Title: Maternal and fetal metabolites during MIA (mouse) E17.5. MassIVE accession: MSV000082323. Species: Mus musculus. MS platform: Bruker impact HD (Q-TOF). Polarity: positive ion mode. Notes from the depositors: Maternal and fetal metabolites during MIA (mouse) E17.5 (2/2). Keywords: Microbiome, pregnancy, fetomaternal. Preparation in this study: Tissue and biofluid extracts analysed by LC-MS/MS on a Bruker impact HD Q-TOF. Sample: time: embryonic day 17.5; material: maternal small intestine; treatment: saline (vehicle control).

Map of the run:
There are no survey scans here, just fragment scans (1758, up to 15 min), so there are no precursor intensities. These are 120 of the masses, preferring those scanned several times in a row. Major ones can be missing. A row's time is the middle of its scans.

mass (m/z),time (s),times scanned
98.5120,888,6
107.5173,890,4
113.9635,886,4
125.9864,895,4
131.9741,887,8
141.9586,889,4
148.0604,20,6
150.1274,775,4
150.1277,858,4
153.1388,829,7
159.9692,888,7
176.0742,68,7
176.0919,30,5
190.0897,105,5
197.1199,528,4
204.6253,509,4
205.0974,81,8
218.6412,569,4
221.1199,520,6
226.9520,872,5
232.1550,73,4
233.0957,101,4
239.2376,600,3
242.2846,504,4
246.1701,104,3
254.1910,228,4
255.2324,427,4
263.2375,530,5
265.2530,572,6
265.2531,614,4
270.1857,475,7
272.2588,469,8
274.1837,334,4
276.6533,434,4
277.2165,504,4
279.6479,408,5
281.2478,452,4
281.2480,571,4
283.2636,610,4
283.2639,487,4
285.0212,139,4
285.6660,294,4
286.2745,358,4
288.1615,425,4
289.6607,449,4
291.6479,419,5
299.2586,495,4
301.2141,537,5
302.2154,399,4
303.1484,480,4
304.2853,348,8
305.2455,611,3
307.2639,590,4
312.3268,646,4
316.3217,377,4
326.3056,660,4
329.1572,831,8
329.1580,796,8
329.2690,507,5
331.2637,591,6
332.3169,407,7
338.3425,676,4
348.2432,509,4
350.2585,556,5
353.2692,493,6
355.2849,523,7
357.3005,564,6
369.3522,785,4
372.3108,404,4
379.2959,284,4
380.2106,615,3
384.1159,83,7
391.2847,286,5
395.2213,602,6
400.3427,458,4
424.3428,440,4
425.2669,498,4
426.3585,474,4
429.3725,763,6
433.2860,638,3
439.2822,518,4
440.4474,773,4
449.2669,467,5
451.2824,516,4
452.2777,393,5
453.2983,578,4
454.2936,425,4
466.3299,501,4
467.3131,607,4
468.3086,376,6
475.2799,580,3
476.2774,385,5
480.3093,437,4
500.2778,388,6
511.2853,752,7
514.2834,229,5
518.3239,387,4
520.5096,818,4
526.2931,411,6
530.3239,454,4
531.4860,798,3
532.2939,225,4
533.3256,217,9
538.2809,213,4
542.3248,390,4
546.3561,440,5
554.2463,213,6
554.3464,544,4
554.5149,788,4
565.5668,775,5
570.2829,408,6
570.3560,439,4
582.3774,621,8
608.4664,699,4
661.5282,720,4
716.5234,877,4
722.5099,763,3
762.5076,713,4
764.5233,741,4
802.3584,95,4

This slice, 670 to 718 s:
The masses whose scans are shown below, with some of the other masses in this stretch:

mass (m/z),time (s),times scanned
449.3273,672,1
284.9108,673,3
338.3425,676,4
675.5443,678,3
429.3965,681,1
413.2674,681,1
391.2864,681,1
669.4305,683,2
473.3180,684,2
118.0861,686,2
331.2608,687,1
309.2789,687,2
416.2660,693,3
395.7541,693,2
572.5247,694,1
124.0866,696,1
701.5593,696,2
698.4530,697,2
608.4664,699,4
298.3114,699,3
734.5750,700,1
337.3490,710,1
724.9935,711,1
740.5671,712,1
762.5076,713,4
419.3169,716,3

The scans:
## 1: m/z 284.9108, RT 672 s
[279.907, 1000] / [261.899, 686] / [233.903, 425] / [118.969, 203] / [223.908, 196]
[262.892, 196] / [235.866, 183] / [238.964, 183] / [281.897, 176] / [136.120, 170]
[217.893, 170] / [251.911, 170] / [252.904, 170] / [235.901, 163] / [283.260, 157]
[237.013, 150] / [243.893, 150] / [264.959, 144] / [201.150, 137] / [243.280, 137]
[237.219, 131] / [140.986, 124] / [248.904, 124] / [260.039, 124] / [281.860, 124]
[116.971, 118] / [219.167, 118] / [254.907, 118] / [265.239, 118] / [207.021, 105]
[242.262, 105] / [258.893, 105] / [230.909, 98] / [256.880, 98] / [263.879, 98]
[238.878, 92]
Likely inorganic or metal-containing ion.

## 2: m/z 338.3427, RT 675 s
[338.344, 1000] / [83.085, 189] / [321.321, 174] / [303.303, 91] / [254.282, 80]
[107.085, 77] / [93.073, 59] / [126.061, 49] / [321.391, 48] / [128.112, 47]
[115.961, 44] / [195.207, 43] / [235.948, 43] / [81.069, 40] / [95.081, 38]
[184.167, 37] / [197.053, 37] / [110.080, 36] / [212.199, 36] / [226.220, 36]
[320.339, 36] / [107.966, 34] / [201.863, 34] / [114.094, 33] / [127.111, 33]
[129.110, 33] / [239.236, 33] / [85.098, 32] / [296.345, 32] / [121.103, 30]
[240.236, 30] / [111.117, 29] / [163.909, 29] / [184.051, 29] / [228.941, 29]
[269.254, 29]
Best ion formula, uncertain: C22H44NO+.

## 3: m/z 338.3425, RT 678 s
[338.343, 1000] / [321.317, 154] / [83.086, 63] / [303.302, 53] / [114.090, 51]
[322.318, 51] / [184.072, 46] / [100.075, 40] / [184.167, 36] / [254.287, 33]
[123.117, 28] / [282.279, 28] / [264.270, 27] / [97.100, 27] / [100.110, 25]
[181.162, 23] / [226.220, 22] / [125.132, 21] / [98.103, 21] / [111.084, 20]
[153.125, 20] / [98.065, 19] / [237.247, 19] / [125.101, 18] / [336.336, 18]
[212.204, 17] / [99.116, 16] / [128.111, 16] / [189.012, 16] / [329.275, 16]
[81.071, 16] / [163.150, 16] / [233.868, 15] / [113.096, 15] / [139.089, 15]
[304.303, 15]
Composition C22H44NO+; not identified further.

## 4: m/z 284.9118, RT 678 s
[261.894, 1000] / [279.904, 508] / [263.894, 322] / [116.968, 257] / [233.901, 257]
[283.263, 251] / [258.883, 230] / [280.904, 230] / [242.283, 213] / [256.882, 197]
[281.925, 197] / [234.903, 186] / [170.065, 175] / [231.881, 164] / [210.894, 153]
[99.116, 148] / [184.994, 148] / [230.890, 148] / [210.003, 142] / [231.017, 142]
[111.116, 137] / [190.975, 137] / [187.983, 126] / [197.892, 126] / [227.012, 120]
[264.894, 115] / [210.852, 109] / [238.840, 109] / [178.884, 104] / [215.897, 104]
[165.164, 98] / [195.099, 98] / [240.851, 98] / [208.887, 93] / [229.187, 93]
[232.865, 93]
Likely inorganic or metal-containing ion.

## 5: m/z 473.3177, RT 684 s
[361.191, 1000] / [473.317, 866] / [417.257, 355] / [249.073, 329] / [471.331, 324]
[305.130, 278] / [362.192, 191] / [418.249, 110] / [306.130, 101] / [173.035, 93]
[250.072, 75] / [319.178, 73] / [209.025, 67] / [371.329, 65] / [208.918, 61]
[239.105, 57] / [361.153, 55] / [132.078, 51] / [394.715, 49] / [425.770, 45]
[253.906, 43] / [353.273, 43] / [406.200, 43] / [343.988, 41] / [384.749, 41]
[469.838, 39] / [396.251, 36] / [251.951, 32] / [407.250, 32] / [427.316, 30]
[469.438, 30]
Composition C29H46O3P+; not identified further. This scan alone may not settle the call.

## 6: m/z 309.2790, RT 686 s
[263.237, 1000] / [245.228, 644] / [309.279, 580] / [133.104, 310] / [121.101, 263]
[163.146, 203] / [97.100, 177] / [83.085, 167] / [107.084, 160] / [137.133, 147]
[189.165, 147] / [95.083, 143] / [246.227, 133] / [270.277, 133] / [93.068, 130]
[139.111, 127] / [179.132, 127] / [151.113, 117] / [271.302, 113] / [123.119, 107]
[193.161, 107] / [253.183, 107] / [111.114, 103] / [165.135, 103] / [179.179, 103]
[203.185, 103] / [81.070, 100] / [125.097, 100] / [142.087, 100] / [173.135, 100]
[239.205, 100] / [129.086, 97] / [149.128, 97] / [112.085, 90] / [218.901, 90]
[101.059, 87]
A weak lead: FA 18:2 ethyl ester, C20H36O2, [M+H]+.

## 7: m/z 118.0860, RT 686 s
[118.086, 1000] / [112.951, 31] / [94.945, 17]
Composition C5H12NO2+; not identified further. This scan alone may not settle the call.

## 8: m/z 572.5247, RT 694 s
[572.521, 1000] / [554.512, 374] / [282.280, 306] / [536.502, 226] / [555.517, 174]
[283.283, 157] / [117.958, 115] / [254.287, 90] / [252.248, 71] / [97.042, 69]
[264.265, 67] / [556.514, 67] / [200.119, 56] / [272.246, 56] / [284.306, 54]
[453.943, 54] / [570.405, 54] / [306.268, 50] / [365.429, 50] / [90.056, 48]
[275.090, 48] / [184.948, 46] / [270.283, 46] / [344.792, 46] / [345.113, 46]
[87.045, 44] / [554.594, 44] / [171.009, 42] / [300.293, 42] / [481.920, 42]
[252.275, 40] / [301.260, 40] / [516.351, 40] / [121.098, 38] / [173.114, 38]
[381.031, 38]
Formula candidates: C34H70NO5+ 0.86. The first would be C34H69NO5 as [M+H]+. Under C34H70NO5+: fragment formulas: 554.512 C34H68NO4+, 536.502 C34H66NO3+, 282.280 C18H36NO+. Neutral losses: H2O to 554.512, 2 H2O to 536.502.

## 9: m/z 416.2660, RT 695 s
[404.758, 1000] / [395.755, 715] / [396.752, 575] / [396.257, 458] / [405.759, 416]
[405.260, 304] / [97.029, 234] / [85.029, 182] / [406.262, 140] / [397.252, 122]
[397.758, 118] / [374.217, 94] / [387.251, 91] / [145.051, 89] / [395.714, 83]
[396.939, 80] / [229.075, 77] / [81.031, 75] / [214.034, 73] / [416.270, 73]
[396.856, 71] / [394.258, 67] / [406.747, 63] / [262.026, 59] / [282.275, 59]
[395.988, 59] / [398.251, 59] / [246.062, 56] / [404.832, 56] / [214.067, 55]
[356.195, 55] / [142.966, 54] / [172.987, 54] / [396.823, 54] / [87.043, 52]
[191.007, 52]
Small ions: 145.051 C7H5N4+, 97.029 C5H5O2+.

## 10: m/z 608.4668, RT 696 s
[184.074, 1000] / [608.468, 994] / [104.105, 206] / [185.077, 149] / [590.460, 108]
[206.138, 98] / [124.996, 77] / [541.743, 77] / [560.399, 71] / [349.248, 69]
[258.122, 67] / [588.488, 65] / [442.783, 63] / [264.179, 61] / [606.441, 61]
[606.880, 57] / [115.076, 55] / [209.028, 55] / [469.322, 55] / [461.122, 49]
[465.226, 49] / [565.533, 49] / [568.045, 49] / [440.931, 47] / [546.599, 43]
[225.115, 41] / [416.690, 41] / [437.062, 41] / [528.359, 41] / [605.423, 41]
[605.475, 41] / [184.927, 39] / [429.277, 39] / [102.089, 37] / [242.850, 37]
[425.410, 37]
A weak lead: LPC 24:0, C32H66NO7P, [M+H]+.
Fragment ions: 115.076 C6H11O2+ | 184.074 C5H15NO4P+ | 206.138 C9H20NO4+ | 608.468 precursor

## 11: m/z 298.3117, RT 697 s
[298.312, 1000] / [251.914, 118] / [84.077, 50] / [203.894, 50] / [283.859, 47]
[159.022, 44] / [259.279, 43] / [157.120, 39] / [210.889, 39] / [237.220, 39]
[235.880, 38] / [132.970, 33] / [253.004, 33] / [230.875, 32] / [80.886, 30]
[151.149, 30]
Best ion formula, uncertain: C19H40NO+. This scan alone may not settle the call.

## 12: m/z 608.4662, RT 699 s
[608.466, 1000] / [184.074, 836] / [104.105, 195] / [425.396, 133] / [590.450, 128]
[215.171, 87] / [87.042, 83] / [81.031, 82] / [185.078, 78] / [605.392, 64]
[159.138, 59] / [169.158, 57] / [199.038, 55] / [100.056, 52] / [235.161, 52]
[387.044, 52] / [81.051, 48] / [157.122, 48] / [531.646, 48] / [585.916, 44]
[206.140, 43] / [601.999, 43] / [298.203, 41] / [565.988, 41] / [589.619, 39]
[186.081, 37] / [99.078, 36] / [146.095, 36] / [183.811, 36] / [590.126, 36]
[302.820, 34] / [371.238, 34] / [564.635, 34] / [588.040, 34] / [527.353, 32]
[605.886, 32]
C32H67NO7P+; most likely C32H66NO7P as [M+H]+. No structure assigned. Class: Glycerophospholipids.
Fragment ions: 157.122 C9H17O2+ | 159.138 C9H19O2+ | 169.158 C11H21O+ | 184.074 C5H15NO4P+ | 608.466 precursor

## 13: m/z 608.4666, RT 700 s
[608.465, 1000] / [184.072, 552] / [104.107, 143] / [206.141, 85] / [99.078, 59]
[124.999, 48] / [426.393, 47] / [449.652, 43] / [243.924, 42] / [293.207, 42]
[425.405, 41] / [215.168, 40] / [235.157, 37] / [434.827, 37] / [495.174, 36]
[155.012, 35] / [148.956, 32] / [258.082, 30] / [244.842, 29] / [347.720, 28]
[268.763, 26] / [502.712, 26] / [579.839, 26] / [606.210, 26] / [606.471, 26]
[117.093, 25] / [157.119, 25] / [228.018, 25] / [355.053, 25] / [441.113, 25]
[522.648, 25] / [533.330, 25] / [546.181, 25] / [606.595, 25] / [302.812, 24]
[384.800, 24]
C32H67NO7P+; most likely C32H66NO7P as [M+H]+. No structure assigned.

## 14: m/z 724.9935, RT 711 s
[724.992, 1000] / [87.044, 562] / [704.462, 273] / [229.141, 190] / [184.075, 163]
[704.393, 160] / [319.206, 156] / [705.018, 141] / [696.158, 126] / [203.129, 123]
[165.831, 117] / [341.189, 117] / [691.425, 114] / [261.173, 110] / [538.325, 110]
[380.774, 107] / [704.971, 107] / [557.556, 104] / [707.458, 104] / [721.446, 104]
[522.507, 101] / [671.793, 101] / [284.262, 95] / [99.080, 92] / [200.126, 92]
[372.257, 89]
Small ions: 99.080 C6H11O+, 87.044 C4H7O2+.

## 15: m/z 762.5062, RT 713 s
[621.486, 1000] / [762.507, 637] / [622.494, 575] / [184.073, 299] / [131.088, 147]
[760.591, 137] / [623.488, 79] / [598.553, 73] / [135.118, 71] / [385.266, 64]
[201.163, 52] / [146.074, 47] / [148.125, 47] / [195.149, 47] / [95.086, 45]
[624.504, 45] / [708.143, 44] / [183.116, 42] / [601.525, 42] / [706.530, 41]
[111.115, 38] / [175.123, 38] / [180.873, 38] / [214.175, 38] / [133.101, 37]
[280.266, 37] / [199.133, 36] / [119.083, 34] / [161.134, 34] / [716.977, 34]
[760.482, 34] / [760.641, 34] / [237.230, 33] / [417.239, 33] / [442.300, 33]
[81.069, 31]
Composition C43H73NO8P+; not identified further.

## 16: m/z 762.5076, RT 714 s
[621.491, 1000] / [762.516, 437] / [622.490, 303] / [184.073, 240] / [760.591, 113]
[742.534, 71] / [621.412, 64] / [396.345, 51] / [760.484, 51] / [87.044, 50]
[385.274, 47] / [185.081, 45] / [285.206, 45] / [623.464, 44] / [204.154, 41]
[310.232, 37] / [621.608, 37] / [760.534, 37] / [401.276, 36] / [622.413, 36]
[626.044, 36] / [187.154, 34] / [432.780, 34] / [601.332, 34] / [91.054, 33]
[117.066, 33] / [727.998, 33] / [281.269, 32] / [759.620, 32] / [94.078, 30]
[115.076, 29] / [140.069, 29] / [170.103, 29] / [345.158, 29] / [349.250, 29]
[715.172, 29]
Composition C43H73NO8P+; not identified further.

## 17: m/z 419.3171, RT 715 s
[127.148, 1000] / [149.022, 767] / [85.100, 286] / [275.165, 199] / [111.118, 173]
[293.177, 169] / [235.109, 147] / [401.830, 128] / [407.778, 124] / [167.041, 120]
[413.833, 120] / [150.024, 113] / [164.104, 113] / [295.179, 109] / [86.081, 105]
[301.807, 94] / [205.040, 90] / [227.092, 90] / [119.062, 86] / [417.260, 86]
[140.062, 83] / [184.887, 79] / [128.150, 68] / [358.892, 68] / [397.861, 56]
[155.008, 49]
C26H43O4+; most likely C26H42O4 as [M+H]+. No structure assigned. Class: Benzene and substituted derivatives. This scan alone may not settle the call.
Fragment ions: 85.100 C6H13+ | 127.148 C9H19+ | 149.022 C8H5O3+
Possible structures for C26H42O4 [M+H]+ (probability): Diisononyl phthalate, CC(C)CCCCCCOC(=O)c1ccccc1C(=O)OCCCCCCC(C)C (0.10) | bis(4,5-dimethylheptyl) benzene-1,2-dicarboxylate, CCC(C)C(C)CCCOC(=O)c1ccccc1C(=O)OCCCC(C)C(C)CC (0.06) | Octyl decyl phthalate, CCCCCCCCCCOC(=O)c1ccccc1C(=O)OCCCCCCCC (0.04) | Bis(3,5,5-trimethylhexyl) phthalate, CC(CCOC(=O)c1ccccc1C(=O)OCCC(C)CC(C)(C)C)CC(C)(C)C (0.03) | bis(4,6-dimethylheptan-2-yl) benzene-1,2-dicarboxylate, CC(C)CC(C)CC(C)OC(=O)c1ccccc1C(=O)OC(C)CC(C)CC(C)C (0.03) | something else (0.74)

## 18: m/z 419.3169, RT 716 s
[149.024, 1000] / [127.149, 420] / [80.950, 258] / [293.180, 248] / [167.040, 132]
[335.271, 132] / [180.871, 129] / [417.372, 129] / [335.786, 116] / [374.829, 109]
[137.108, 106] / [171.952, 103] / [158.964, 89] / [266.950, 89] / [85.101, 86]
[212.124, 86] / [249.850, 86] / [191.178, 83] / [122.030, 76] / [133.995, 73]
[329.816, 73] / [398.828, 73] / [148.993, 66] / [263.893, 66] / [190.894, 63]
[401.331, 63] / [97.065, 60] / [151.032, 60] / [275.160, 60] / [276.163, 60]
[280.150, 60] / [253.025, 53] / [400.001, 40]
Composition C26H43O4+; not identified further. This scan alone may not settle the call.

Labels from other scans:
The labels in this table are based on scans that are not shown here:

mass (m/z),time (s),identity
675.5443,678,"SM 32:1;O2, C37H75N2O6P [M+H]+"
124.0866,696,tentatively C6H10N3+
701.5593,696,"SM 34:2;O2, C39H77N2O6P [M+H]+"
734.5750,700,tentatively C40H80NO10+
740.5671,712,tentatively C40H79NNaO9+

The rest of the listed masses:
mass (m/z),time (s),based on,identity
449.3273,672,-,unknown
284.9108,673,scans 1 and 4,probably an inorganic or metal-containing ion
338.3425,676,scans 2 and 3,tentatively C22H44NO+
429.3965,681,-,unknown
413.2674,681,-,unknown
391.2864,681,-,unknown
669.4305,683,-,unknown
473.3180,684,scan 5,probably C29H46O3P+
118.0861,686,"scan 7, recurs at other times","probably C5H12NO2+ (perhaps background, or a peak's tail)"
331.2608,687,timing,probably [M+Na]+ of the molecule that gives 309.2789 (tentatively FA 18:2 ethyl ester)
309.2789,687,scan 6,"tentatively FA 18:2 ethyl ester, C20H36O2 [M+H]+"
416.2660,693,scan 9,unknown
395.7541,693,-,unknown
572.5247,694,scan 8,unknown
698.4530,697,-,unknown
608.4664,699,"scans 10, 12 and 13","tentatively LPC 24:0, C32H66NO7P [M+H]+"
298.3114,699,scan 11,tentatively C19H40NO+
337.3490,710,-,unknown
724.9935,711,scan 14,unknown
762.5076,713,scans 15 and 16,probably C43H73NO8P+
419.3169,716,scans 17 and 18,probably C26H42O4 [M+H]+

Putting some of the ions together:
- At 687 s, 2 masses probably come from one molecule, tentatively FA 18:2 ethyl ester (C20H36O2): 309.2789 [M+H]+ and 331.2608 [M+Na]+.